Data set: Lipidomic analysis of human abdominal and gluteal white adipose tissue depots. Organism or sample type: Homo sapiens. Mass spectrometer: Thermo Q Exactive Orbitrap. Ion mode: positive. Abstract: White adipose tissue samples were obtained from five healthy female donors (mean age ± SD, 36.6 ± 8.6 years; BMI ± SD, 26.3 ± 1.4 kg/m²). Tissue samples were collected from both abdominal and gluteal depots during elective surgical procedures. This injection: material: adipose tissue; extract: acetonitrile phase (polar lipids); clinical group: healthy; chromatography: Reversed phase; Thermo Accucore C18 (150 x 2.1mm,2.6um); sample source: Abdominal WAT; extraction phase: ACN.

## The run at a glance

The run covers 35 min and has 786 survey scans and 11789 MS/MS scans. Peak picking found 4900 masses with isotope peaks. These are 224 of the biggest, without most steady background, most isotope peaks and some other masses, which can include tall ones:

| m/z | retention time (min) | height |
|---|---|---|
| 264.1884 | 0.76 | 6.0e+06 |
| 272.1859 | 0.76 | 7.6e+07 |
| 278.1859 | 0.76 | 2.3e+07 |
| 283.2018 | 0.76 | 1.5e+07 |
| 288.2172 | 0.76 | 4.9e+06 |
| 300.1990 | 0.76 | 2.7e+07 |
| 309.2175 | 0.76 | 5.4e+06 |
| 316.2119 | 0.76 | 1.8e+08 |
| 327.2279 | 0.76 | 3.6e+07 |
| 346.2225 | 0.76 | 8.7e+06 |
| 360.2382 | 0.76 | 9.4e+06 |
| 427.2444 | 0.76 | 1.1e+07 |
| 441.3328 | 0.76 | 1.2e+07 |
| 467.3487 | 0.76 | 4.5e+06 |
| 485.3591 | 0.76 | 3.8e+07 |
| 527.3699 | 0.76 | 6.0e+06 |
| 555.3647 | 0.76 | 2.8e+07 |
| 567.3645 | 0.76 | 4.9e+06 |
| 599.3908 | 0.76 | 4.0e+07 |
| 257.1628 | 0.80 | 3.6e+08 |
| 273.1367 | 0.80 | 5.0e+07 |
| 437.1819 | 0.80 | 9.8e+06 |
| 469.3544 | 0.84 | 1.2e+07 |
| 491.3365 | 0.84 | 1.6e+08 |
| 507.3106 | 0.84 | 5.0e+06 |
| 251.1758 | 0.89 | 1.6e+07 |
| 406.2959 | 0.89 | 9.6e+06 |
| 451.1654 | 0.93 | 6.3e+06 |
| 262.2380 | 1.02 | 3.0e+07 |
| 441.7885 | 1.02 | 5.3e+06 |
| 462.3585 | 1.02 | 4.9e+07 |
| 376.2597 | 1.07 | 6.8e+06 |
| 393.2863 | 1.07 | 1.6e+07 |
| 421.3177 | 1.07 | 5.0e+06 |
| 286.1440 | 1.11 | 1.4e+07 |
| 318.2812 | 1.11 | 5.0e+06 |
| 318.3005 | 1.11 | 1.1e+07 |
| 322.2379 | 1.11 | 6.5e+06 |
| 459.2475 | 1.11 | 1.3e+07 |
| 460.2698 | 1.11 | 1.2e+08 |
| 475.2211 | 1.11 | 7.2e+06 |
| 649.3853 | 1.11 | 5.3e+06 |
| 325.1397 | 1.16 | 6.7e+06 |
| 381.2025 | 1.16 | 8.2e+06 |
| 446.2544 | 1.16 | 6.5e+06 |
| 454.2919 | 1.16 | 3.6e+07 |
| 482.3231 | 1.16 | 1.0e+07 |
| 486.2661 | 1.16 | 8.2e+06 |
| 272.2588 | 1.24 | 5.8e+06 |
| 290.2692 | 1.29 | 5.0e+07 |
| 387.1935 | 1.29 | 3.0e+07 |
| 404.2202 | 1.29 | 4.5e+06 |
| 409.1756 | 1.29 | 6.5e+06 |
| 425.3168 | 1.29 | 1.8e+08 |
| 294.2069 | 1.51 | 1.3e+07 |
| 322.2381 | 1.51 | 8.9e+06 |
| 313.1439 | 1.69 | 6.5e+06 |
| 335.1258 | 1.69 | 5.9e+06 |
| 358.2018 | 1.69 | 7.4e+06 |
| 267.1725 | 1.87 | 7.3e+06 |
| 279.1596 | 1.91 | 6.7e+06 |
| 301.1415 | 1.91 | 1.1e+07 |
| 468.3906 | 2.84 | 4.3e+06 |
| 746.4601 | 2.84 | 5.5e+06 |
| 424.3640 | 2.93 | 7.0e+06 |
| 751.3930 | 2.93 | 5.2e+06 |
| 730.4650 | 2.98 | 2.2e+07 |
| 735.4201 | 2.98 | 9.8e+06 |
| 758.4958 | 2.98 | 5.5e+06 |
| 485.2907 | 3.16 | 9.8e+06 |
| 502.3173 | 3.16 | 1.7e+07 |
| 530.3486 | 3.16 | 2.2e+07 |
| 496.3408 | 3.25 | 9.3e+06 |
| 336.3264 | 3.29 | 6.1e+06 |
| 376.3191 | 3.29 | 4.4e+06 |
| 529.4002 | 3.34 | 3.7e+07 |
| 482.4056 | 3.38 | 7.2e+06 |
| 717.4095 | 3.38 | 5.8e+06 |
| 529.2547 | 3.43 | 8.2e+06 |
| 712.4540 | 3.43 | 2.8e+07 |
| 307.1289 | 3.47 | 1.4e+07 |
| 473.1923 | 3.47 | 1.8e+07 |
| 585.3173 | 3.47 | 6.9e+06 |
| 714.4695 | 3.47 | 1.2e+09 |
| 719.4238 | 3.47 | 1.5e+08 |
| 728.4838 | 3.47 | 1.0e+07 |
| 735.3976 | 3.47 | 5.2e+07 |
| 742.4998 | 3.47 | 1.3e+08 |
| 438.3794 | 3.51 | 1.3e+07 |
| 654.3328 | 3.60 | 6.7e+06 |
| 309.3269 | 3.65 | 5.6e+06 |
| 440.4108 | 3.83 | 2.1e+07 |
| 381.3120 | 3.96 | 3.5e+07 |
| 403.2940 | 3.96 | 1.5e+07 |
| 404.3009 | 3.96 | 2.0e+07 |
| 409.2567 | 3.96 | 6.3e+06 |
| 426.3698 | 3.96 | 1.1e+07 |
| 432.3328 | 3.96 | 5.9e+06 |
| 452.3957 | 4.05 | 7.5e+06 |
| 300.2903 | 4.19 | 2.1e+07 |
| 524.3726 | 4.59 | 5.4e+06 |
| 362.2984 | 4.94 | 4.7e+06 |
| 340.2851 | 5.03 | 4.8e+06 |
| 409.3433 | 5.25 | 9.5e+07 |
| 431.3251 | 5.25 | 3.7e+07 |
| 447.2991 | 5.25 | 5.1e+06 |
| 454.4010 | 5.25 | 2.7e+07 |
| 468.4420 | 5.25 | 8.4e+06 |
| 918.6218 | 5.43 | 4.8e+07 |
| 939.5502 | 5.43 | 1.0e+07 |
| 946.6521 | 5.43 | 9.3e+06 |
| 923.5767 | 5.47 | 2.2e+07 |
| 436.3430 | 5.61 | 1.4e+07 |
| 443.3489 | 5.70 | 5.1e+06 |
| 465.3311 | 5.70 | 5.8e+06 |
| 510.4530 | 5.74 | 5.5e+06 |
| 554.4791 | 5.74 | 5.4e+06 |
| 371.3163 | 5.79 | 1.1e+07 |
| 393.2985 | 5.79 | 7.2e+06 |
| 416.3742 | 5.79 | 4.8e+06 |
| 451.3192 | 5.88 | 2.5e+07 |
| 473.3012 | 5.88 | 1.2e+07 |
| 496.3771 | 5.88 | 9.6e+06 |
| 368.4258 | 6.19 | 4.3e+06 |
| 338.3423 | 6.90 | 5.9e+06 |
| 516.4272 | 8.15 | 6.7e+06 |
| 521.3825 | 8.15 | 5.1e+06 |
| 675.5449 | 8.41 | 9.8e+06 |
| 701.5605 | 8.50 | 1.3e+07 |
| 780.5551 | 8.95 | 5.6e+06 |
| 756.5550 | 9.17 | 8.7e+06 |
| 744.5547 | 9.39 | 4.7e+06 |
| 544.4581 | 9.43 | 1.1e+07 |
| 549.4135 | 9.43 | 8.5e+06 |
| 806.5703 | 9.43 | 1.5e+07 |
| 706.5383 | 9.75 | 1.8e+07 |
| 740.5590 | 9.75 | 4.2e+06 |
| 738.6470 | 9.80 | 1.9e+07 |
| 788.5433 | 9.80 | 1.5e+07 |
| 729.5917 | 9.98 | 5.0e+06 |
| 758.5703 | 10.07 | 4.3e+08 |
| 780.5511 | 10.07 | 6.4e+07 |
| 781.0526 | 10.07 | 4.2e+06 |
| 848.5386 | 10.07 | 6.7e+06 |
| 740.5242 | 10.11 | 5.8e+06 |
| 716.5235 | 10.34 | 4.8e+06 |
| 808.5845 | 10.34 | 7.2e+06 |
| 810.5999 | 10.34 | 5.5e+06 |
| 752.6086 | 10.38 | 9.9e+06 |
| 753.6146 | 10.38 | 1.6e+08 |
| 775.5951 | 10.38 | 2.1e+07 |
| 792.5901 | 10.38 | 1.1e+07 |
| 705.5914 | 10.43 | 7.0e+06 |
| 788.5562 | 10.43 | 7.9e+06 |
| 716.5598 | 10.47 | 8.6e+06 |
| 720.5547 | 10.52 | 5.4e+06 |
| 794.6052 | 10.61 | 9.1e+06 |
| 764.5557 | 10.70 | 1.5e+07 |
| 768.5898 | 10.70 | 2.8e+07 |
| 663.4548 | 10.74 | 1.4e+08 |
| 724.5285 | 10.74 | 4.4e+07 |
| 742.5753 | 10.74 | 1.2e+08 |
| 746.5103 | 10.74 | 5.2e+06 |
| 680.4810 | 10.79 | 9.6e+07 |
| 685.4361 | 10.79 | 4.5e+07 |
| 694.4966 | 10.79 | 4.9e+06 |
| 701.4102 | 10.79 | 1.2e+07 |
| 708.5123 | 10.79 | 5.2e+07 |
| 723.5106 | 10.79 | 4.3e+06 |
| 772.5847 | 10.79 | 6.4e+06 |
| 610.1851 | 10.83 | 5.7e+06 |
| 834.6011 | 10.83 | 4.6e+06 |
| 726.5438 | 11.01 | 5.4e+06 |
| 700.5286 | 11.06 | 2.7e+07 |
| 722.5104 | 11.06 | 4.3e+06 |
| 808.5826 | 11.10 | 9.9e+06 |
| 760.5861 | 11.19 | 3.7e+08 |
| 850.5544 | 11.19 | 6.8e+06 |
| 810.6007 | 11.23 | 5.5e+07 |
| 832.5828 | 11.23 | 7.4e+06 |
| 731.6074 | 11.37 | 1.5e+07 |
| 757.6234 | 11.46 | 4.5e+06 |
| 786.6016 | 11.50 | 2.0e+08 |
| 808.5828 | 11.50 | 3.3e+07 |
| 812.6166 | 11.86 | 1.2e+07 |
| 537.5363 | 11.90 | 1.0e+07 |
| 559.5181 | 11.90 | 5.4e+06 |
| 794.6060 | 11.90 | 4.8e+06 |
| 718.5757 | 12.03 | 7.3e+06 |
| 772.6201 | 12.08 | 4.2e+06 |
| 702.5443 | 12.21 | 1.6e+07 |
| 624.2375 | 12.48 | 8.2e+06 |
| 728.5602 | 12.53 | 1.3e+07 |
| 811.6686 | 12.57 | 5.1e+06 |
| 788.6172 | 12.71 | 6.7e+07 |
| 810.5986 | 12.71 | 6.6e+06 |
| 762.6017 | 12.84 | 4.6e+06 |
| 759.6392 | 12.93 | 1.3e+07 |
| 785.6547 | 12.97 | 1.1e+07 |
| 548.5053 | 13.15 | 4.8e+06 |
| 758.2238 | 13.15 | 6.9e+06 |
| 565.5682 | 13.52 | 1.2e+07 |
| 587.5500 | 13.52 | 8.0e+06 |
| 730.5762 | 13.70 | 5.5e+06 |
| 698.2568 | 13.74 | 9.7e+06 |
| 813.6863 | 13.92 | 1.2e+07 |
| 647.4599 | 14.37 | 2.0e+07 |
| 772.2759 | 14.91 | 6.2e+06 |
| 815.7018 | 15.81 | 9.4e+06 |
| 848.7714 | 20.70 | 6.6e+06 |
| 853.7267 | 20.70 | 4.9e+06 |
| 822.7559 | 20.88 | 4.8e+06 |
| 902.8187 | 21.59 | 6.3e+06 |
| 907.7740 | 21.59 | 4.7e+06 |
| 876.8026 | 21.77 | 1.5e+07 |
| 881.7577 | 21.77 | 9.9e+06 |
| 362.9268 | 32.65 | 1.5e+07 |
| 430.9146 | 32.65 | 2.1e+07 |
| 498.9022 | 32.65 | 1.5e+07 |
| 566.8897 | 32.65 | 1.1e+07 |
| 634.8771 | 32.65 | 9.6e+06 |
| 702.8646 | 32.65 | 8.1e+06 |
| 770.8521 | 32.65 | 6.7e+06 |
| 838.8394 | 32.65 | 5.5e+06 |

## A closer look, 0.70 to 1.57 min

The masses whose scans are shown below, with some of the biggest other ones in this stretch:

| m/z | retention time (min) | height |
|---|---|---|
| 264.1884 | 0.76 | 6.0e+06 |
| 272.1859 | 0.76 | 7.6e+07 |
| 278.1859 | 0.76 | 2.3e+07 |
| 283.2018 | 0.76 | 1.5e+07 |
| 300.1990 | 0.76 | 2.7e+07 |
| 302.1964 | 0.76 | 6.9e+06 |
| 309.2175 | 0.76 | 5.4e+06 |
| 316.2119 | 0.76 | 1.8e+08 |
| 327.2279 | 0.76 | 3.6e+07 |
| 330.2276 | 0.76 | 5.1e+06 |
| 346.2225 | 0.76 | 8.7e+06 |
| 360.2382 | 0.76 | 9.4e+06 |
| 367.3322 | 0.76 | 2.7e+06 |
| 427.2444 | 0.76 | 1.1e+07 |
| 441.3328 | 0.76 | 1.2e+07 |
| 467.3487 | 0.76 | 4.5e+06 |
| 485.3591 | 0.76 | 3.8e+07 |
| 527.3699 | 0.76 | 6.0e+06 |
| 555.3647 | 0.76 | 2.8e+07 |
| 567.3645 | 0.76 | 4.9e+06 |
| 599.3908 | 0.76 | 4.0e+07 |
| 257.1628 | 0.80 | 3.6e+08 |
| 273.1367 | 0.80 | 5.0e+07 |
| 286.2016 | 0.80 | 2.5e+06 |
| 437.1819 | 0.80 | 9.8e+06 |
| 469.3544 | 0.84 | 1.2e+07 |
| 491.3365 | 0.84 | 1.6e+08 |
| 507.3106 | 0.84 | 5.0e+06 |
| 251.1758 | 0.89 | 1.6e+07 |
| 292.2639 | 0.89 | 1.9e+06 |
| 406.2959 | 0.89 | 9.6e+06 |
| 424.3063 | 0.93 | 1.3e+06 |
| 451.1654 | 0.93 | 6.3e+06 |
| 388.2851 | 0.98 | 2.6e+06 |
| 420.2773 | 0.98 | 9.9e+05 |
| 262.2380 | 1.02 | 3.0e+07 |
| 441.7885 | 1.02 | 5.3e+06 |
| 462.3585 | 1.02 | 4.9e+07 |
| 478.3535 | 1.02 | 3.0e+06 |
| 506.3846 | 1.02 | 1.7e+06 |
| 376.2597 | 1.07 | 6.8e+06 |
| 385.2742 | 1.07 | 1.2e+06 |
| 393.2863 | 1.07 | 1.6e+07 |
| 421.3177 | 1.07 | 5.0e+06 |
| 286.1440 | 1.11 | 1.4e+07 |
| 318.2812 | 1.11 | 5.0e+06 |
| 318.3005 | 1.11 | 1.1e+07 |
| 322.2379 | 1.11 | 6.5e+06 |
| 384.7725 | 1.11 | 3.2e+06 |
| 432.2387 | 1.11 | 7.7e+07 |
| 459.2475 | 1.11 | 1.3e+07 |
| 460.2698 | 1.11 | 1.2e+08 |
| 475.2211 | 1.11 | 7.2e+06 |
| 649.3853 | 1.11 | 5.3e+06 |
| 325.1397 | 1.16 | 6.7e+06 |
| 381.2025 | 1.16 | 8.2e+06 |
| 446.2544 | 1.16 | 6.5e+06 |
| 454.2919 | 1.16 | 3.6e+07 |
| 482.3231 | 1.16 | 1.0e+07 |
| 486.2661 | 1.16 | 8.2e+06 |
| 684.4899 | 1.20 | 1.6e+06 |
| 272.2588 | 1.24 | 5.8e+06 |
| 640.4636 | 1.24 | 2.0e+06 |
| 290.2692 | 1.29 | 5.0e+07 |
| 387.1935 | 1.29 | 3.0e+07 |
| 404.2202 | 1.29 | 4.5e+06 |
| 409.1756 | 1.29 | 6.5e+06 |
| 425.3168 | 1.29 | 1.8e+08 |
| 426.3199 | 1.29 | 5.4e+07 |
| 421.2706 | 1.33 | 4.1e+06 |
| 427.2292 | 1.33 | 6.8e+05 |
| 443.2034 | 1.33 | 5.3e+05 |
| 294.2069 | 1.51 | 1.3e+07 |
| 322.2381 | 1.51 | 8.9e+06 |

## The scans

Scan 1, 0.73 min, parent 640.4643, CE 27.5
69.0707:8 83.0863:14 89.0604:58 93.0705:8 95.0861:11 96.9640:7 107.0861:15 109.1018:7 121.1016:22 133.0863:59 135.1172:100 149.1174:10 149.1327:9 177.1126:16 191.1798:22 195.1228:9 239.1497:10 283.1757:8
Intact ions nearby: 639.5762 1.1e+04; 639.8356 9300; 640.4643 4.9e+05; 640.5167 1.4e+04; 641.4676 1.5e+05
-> Ion formula probably C32H66NO11+. This spectrum alone may not be enough to confirm it. Estimated probability 0.79.
Peaks: 283.1757: C12H27O7+; 239.1497: C10H23O6+; 195.1228: C8H19O5+; 191.1798: C14H23+; 177.1126: C8H17O4+; 149.1327: C11H17+; 149.1174: C7H17O3+; 135.1172: C10H15+; 133.0863: C6H13O3+; 121.1016: C9H13+; 109.1018: C8H13+; 107.0861: C8H11+; 95.0861: C7H11+; 93.0705: C7H9+; 89.0604: C4H9O2+; 83.0863: C6H11+; 69.0707: C5H9+

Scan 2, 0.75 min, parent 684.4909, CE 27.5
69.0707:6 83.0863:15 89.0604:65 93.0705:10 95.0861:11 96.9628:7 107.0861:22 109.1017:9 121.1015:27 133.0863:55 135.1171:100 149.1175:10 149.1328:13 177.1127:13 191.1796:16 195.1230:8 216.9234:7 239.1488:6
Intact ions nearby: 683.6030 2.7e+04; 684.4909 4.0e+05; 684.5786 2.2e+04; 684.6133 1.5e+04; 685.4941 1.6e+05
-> Ion formula probably C34H70NO12+. Estimated probability 0.70.
Peaks: 195.1230: C8H19O5+; 191.1796: C14H23+; 177.1127: C8H17O4+; 149.1328: C11H17+; 149.1175: C7H17O3+; 135.1171: C10H15+; 133.0863: C6H13O3+; 121.1015: C9H13+; 109.1017: C8H13+; 107.0861: C8H11+; 95.0861: C7H11+; 93.0705: C7H9+; 89.0604: C4H9O2+; 83.0863: C6H11+; 69.0707: C5H9+
Candidates for C34H66O12 [M+NH4]+, with the chance of each: CC(C)CC(C)(C#CC(C)(CC(C)C)OCCOCCOCCOCCOCCO)OCCOCCOCCOCCOCCO 35%; none of these 65%

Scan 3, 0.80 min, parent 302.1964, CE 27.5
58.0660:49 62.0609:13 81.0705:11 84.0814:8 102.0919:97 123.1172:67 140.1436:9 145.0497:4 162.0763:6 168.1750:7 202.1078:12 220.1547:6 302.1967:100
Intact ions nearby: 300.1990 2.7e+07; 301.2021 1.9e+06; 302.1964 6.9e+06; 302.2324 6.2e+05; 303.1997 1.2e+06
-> C15H28NO5+; most likely C15H27NO5 as [M+H]+. No structure assigned. Estimated probability 0.93. Class: Fatty Acyls.
Peaks: 302.1967: precursor; 220.1547: C10H22NO4+ (C5H6O lost); 202.1078: C9H16NO4+; 168.1750: C11H22N+; 162.0763: C6H12NO4+; 145.0497: C6H9O4+; 140.1436: C9H18N+; 123.1172: C9H15+; 102.0919: C5H12NO+; 84.0814: C5H10N+; 81.0705: C6H9+; 62.0609: C2H8NO+; 58.0660: C3H8N+
Candidates for C15H27NO5 [M+H]+, with the chance of each: CC1(C)CC(OC(=O)CCC(=O)OCCO)CC(C)(C)N1 45%; CC1(C)CC(OCCOC(=O)CCC(=O)O)CC(C)(C)N1 (in silico) 3%; none of these 52%

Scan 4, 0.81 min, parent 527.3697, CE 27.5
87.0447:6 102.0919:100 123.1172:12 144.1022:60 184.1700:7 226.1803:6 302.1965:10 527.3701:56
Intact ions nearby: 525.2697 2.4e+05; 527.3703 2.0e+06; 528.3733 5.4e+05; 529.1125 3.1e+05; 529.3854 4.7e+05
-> C28H51N2O7+; most likely C28H50N2O7 as [M+H]+. No structure assigned. Estimated probability 0.91.
Peaks: 527.3701: precursor; 226.1803: C13H24NO2+; 184.1700: C11H22NO+; 144.1022: C7H14NO2+; 123.1172: C9H15+; 102.0919: C5H12NO+; 87.0447: C4H7O2+
Candidates for C28H50N2O7 [M+H]+, with the chance of each: CC(=O)OCCN1C(C)(C)CC(OC(=O)CCC(=O)OC2CC(C)(C)N(CCO)C(C)(C)C2)CC1(C)C (in silico) 13%; none of these 87%

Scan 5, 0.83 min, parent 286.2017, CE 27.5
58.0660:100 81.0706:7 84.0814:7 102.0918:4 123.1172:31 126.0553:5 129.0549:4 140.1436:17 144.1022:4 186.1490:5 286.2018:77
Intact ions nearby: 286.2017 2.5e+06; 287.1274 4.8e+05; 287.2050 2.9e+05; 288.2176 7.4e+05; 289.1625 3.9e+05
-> Composition C15H28NO4+; not identified further. Estimated probability 1.00.
Peaks: 286.2018: precursor; 186.1490: C10H20NO2+; 144.1022: C7H14NO2+; 140.1436: C9H18N+; 129.0549: C6H9O3+; 126.0553: C6H8NO2+; 123.1172: C9H15+; 102.0918: C5H12NO+; 84.0814: C5H10N+; 81.0706: C6H9+; 58.0660: C3H8N+

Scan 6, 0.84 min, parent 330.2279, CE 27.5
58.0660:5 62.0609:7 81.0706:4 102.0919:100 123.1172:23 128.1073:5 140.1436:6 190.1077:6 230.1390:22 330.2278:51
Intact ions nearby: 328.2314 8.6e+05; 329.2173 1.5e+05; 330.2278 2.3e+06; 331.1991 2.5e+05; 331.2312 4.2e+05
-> C17H32NO5+; most likely C17H31NO5 as [M+H]+. No structure assigned. Estimated probability 0.86. Class: Fatty Acyls.
Peaks: 330.2278: precursor; 230.1390: C11H20NO4+; 190.1077: C8H16NO4+; 140.1436: C9H18N+; 128.1073: C7H14NO+; 123.1172: C9H15+; 102.0919: C5H12NO+; 81.0706: C6H9+; 62.0609: C2H8NO+; 58.0660: C3H8N+
Candidates for C17H31NO5 [M+H]+, with the chance of each: CCOC(=O)CCC(=O)OC1CC(C)(C)N(CCO)C(C)(C)C1 (in silico) 20%; CCOC(=O)CCC(=O)OC(C)N1C(C)(C)CC(O)CC1(C)C 3%; none of these 77%

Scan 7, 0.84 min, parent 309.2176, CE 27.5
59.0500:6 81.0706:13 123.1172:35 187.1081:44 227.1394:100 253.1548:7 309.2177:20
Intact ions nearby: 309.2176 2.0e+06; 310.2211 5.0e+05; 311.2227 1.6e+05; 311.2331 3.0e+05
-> Ion formula probably C17H29N2O3+. This ion alone may not settle the call. Estimated probability 0.79.
Peaks: 309.2177: precursor; 253.1548: C13H21N2O3+ (C4H8 lost); 227.1394: C11H19N2O3+ (C6H10 lost); 187.1081: C8H15N2O3+; 123.1172: C9H15+; 81.0706: C6H9+; 59.0500: C3H7O+

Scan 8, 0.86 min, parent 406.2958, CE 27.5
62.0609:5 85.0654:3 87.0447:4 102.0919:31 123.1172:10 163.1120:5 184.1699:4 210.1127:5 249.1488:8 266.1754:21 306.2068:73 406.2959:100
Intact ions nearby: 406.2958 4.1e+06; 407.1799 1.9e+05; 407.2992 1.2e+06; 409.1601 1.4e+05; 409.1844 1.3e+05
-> Composition C24H40NO4+; not identified further. Estimated probability 0.95.
Peaks: 406.2959: precursor; 306.2068: C18H28NO3+; 266.1754: C15H24NO3+; 249.1488: C15H21O3+; 210.1127: C11H16NO3+; 184.1699: C11H22NO+; 163.1120: C11H15O+; 123.1172: C9H15+; 102.0919: C5H12NO+; 87.0447: C4H7O2+; 85.0654: C5H9O+; 62.0609: C2H8NO+

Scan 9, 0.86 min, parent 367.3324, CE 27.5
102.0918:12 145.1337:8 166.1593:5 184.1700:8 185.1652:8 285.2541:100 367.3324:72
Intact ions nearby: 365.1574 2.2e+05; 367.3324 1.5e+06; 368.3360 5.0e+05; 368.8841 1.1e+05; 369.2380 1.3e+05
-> Ion formula probably C22H43N2O2+. Estimated probability 0.76.
Peaks: 367.3324: precursor; 285.2541: C16H33N2O2+ (C6H10 lost); 185.1652: C10H21N2O+; 184.1700: C11H22NO+; 166.1593: C11H20N+; 145.1337: C7H17N2O+; 102.0918: C5H12NO+

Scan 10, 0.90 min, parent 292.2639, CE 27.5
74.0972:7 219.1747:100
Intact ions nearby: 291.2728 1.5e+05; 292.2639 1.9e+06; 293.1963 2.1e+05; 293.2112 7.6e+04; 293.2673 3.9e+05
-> Composition C19H34NO+; not identified further. Estimated probability 0.99. Class: Benzene and substituted derivatives.
Peaks: 219.1747: C15H23O+ (C4H11N lost); 74.0972: C4H12N+

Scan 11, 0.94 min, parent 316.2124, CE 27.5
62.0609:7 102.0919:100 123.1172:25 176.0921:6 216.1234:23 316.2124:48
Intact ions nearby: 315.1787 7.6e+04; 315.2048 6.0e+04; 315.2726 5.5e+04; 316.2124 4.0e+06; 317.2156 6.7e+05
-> Tentatively COC(=O)CCC(=O)OCCN1C(C)(C)CC(O)CC1(C)C (C16H29NO5, [M+H]+). Estimated probability 0.61. Class: Fatty Acyls.
Peaks: 316.2124: precursor; 216.1234: C10H18NO4+; 176.0921: C7H14NO4+; 123.1172: C9H15+; 102.0919: C5H12NO+; 62.0609: C2H8NO+
Candidates for C16H29NO5 [M+H]+, with the chance of each: COC(=O)CCC(=O)OCCN1C(C)(C)CC(O)CC1(C)C 61%; C=C(CC(=O)OC)OOCCN1C(C)(C)CC(O)CC1(C)C 7%; COC(=O)CCC(=O)OCCN1C(C)(C)CCC(O)C1(C)C 5%; none of these 27%

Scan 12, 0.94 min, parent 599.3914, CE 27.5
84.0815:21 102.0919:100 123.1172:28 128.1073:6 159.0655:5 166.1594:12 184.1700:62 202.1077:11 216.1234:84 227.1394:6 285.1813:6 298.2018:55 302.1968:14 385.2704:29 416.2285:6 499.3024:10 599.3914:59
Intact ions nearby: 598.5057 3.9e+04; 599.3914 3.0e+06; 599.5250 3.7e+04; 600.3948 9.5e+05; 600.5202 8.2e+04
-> Ranked ion formulas (unconfirmed): C31H55N2O9+ 0.74. Under C31H55N2O9+: assigned ions: 499.3024 C25H43N2O8+, 416.2285 C20H34NO8+, 385.2704 C20H37N2O5+, 302.1968 C15H28NO5+, 298.2018 C16H28NO4+, 285.1813 C14H25N2O4+, 227.1394 C11H19N2O3+, 216.1234 C10H18NO4+, 202.1077 C9H16NO4+, 184.1700 C11H22NO+, 166.1594 C11H20N+, 159.0655 C7H11O4+, 128.1073 C7H14NO+, 123.1172 C9H15+, 102.0919 C5H12NO+, 84.0815 C5H10N+. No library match.

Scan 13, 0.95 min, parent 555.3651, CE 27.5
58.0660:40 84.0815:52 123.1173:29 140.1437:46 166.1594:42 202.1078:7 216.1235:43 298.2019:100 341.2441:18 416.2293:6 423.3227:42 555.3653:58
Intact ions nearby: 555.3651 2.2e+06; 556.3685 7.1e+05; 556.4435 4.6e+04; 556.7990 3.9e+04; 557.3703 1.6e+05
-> C29H51N2O8+; most likely C29H50N2O8 as [M+H]+. No structure assigned. Estimated probability 0.89.
Peaks: 555.3653: precursor; 423.3227: C24H43N2O4+; 416.2293: C20H34NO8+; 341.2441: C18H33N2O4+; 298.2019: C16H28NO4+; 216.1235: C10H18NO4+; 202.1078: C9H16NO4+; 166.1594: C11H20N+; 140.1437: C9H18N+; 123.1173: C9H15+; 84.0815: C5H10N+; 58.0660: C3H8N+

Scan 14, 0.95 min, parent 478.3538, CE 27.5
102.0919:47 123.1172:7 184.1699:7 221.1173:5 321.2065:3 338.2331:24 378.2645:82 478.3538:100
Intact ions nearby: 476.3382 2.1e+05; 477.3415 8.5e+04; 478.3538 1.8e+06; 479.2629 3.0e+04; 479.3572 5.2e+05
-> Formula only (level 4): ion C28H48NO5+; adduct uncertain.
Peaks: 478.3538: precursor; 378.2645: C22H36NO4+; 338.2331: C19H32NO4+; 321.2065: C19H29O4+; 221.1173: C13H17O3+; 184.1699: C11H22NO+; 123.1172: C9H15+; 102.0919: C5H12NO+

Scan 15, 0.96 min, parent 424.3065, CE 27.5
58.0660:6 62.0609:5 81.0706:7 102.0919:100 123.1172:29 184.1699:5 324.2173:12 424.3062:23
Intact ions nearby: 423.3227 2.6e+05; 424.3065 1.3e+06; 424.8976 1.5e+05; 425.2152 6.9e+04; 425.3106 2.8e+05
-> Composition C24H42NO5+; not identified further. Estimated probability 0.99.
Peaks: 424.3062: precursor; 324.2173: C18H30NO4+; 184.1699: C11H22NO+; 123.1172: C9H15+; 102.0919: C5H12NO+; 81.0706: C6H9+; 62.0609: C2H8NO+; 58.0660: C3H8N+

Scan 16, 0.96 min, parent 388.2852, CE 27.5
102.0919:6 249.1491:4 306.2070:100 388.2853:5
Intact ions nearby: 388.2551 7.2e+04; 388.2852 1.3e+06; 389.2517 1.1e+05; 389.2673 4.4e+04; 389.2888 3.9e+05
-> Ion formula probably C24H38NO3+. Estimated probability 0.51.
Peaks: 388.2853: precursor; 306.2070: C18H28NO3+ (C6H10 lost); 249.1491: C15H21O3+; 102.0919: C5H12NO+

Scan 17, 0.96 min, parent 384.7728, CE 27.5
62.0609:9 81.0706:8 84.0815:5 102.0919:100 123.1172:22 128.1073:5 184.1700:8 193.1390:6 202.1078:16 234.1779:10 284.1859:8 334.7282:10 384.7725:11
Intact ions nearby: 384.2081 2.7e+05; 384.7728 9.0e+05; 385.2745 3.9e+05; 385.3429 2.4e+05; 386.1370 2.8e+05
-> Reads as multiply charged ion. This ion alone may not settle the call. Estimated probability 0.90.

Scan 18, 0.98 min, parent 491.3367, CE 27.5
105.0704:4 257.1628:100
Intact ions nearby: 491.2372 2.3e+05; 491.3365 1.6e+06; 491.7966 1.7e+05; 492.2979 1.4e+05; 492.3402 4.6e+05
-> Ion formula probably C28H44N4NaO2+. Estimated probability 0.83.
Peaks: 257.1628: C14H22N2NaO+; 105.0704: C8H9+

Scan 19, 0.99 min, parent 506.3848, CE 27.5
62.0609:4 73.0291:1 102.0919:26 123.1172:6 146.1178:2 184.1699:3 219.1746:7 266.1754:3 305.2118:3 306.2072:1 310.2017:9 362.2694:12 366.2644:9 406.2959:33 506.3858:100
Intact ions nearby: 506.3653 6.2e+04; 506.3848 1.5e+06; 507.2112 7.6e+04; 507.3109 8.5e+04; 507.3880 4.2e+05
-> Ion formula probably C30H52NO5+. Estimated probability 0.53.
Peaks: 506.3858: precursor; 406.2959: C24H40NO4+; 366.2644: C21H36NO4+; 362.2694: C22H36NO3+; 310.2017: C17H28NO4+; 306.2072: C18H28NO3+; 305.2118: C19H29O3+; 266.1754: C15H24NO3+; 219.1746: C15H23O+; 184.1699: C11H22NO+; 146.1178: C7H16NO2+; 123.1172: C9H15+; 102.0919: C5H12NO+; 73.0291: C3H5O2+; 62.0609: C2H8NO+

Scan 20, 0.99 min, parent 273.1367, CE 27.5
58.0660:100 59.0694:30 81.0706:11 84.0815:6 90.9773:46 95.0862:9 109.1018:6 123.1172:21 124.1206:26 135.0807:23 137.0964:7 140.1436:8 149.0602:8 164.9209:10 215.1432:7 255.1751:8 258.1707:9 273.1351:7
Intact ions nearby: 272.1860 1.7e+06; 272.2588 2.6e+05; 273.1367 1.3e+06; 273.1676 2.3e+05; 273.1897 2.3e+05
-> Small ions: 140.1436 C9H18N+, 137.0964 C9H13O+, 135.0807 C9H11O+, 123.1172 C9H15+, 109.1018 C8H13+, 95.0862 C7H11+, 84.0815 C5H10N+, 81.0706 C6H9+. Formula: undetermined. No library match.

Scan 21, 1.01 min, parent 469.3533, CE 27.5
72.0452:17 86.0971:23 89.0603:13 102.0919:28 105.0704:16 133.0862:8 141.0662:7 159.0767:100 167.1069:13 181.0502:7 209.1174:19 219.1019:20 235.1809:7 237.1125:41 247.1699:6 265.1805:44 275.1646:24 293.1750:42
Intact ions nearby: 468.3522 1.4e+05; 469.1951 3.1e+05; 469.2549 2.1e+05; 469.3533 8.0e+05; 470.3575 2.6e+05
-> Elutes with scan 18, and the two masses fit one molecule, C28H44N4O2, as [M+Na]+ there and [M+H]+ here. So this ion is probably C28H45N4O2+.
Peaks: 275.1646: C15H21N3O2+•; 265.1805: C14H23N3O2+•; 247.1699: C16H23O2+; 235.1809: C14H23N2O+; 219.1019: C11H13N3O2+•; 209.1174: C10H15N3O2+•; 167.1069: C10H15O2+; 141.0662: C6H9N2O2+; 105.0704: C8H9+; 102.0919: C5H12NO+; 86.0971: C5H12N+; 72.0452: C3H6NO+

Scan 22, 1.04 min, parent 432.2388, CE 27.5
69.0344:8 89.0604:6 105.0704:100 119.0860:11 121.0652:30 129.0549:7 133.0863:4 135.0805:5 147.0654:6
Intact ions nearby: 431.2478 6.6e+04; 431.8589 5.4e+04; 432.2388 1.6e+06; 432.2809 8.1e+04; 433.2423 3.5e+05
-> Ion formula probably C24H34NO6+. Estimated probability 0.85.
Peaks: 147.0654: C6H11O4+; 135.0805: C9H11O+; 129.0549: C6H9O3+; 121.0652: C8H9O+; 119.0860: C9H11+; 105.0704: C8H9+; 69.0344: C4H5O+

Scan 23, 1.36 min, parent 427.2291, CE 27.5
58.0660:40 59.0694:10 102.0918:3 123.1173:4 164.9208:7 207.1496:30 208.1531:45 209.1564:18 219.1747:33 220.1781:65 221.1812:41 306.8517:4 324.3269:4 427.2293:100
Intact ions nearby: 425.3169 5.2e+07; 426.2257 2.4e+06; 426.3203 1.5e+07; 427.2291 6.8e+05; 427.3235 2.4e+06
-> Small ions: 123.1173 C9H15+, 102.0918 C5H12NO+. Formula: undetermined. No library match. The spectrum may be mixed.

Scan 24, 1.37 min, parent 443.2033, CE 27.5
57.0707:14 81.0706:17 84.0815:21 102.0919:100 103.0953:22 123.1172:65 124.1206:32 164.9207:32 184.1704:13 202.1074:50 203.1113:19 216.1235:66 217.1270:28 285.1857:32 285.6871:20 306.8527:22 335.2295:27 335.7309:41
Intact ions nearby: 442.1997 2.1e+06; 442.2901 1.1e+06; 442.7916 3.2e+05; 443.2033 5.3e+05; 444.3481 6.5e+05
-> Small ions: 123.1172 C9H15+, 102.0919 C5H12NO+, 84.0815 C5H10N+, 81.0706 C6H9+. Formula: undetermined. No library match.

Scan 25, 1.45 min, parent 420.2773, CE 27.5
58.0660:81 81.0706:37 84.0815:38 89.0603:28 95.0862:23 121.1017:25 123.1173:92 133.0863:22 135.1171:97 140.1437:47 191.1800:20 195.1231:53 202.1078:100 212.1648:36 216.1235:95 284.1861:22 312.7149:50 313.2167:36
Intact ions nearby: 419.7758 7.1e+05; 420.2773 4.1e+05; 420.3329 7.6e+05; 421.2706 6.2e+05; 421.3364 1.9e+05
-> Small ions: 140.1437 C9H18N+, 135.1171 C10H15+, 133.0863 C6H13O3+, 123.1173 C9H15+, 121.1017 C9H13+, 95.0862 C7H11+, 89.0603 C4H9O2+, 84.0815 C5H10N+, 81.0706 C6H9+. Ranked ion formulas (unconfirmed): C21H42NO5S+ 0.09. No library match. The spectrum may be mixed.

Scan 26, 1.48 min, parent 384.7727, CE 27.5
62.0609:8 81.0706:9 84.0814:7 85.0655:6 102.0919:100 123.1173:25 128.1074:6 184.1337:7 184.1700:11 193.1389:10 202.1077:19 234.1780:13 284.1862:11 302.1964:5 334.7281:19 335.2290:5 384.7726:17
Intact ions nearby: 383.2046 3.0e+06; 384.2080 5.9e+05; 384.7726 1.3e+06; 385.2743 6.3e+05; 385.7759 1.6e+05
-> Small ions: 128.1074 C7H14NO+, 123.1173 C9H15+, 102.0919 C5H12NO+, 85.0655 C5H9O+, 84.0814 C5H10N+, 81.0706 C6H9+. Formula: undetermined. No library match.

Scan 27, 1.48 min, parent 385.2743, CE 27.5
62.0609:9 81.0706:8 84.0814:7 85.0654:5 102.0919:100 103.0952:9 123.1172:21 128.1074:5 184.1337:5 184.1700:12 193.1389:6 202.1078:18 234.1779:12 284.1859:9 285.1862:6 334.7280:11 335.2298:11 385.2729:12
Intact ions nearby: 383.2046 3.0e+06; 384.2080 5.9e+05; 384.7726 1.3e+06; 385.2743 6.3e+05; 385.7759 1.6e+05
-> Small ions: 128.1074 C7H14NO+, 123.1172 C9H15+, 102.0919 C5H12NO+, 85.0654 C5H9O+, 84.0814 C5H10N+, 81.0706 C6H9+. Formula: undetermined. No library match.

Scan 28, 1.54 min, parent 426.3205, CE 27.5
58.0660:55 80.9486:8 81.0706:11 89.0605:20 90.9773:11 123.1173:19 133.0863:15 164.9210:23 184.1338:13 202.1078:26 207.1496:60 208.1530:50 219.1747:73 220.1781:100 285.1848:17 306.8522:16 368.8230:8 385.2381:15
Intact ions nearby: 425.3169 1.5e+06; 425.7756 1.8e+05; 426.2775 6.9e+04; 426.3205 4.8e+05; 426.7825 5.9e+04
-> Composition C27H41N2O2+; not identified further. The selected precursor is its M+1 isotope peak.

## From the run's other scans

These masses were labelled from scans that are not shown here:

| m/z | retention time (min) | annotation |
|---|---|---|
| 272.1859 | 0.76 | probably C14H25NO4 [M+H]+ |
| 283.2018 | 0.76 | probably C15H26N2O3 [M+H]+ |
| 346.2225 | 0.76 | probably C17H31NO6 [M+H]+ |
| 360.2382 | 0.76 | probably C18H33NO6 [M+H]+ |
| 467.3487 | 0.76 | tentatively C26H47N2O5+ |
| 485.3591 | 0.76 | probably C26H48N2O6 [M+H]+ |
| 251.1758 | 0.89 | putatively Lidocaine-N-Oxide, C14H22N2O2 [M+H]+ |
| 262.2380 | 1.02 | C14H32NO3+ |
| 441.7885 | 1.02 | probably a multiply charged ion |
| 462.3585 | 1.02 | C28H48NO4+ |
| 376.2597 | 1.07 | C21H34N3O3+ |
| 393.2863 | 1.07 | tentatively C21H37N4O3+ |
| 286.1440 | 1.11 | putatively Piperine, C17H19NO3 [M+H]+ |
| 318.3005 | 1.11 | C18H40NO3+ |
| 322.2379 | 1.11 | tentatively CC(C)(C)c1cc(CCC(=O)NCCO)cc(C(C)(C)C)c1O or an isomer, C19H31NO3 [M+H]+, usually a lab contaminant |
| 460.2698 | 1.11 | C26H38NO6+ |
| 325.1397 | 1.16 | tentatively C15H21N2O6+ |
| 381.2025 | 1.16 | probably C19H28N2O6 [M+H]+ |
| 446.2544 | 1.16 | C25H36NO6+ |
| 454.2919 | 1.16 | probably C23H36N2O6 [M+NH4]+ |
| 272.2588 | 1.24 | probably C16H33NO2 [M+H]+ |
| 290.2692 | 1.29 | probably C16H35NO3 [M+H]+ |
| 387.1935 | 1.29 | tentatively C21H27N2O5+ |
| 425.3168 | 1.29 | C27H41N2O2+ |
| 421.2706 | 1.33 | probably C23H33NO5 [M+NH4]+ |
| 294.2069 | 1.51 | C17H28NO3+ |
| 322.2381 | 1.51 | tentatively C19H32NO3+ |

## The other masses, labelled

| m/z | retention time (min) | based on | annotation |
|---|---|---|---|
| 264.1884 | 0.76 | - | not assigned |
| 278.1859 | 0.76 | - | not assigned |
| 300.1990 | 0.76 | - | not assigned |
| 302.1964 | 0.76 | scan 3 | probably C15H27NO5 [M+H]+ |
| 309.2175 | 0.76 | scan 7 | tentatively C17H29N2O3+ |
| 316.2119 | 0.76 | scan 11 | tentatively COC(=O)CCC(=O)OCCN1C(C)(C)CC(O)CC1(C)C, C16H29NO5 [M+H]+, usually a lab contaminant |
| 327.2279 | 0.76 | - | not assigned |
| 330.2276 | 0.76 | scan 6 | probably C17H31NO5 [M+H]+ |
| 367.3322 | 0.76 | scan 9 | tentatively C22H43N2O2+ |
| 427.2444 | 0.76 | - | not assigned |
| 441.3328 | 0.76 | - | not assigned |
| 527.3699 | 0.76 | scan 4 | probably C28H50N2O7 [M+H]+ |
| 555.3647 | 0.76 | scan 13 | probably C29H50N2O8 [M+H]+ |
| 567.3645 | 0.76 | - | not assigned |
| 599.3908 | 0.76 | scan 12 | not assigned |
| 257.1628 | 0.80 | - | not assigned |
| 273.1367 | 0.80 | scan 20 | not assigned |
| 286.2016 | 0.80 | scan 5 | C15H28NO4+ |
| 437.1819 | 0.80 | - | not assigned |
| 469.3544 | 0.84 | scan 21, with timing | probably [M+H]+ of the molecule that gives 491.3365 (tentatively C28H44N4O2) |
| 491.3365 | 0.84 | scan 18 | tentatively C28H44N4NaO2+, which with 469.3544 and 507.3106 fits [M+Na]+ of C28H44N4O2 |
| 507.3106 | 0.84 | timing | probably [M+K]+ of the molecule that gives 491.3365 (tentatively C28H44N4O2) |
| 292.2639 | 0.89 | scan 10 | C19H34NO+ |
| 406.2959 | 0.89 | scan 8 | C24H40NO4+ |
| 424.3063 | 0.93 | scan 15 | C24H42NO5+ |
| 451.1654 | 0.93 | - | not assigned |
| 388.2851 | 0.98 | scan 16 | tentatively C24H38NO3+ |
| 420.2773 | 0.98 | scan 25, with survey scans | probably an isotope peak of 419.7754 |
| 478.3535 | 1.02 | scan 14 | C28H48NO5+ |
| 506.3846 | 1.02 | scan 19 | tentatively C30H52NO5+ |
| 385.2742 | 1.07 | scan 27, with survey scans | probably an isotope peak of 384.7725 |
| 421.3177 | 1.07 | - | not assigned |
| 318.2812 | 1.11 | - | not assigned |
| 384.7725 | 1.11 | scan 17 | probably a multiply charged ion |
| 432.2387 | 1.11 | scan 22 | tentatively C24H34NO6+ |
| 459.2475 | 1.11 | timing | probably [M+Na]+ of the molecule that gives 454.2919 (C23H36N2O6) |
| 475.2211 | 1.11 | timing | probably [M+K]+ of the molecule that gives 454.2919 (C23H36N2O6) |
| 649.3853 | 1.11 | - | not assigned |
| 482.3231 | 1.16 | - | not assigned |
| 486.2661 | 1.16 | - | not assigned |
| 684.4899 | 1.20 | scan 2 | tentatively C34H70NO12+ |
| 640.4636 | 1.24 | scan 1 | tentatively C32H66NO11+ |
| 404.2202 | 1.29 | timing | probably [M+NH4]+ of the molecule that gives 387.1935 (tentatively C21H26N2O5) |
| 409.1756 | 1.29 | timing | probably [M+Na]+ of the molecule that gives 387.1935 (tentatively C21H26N2O5) |
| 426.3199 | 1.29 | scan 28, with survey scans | probably an isotope peak of 425.3168 |
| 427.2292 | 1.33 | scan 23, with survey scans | probably an isotope peak of 426.2258 |
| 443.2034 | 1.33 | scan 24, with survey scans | probably an isotope peak of 442.1997 |

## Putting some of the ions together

- At 0.84 min, 3 masses probably come from one molecule, C28H44N4O2: 491.3365 [M+Na]+, 469.3544 [M+H]+ and 507.3106 [M+K]+.
- At 1.16 min, 3 masses probably come from one molecule, C23H36N2O6: 454.2919 [M+NH4]+, 459.2475 [M+Na]+ and 475.2211 [M+K]+.
- At 1.29 min, 3 masses probably come from one molecule, C21H26N2O5: 387.1935 [M+H]+, 409.1756 [M+Na]+ and 404.2202 [M+NH4]+.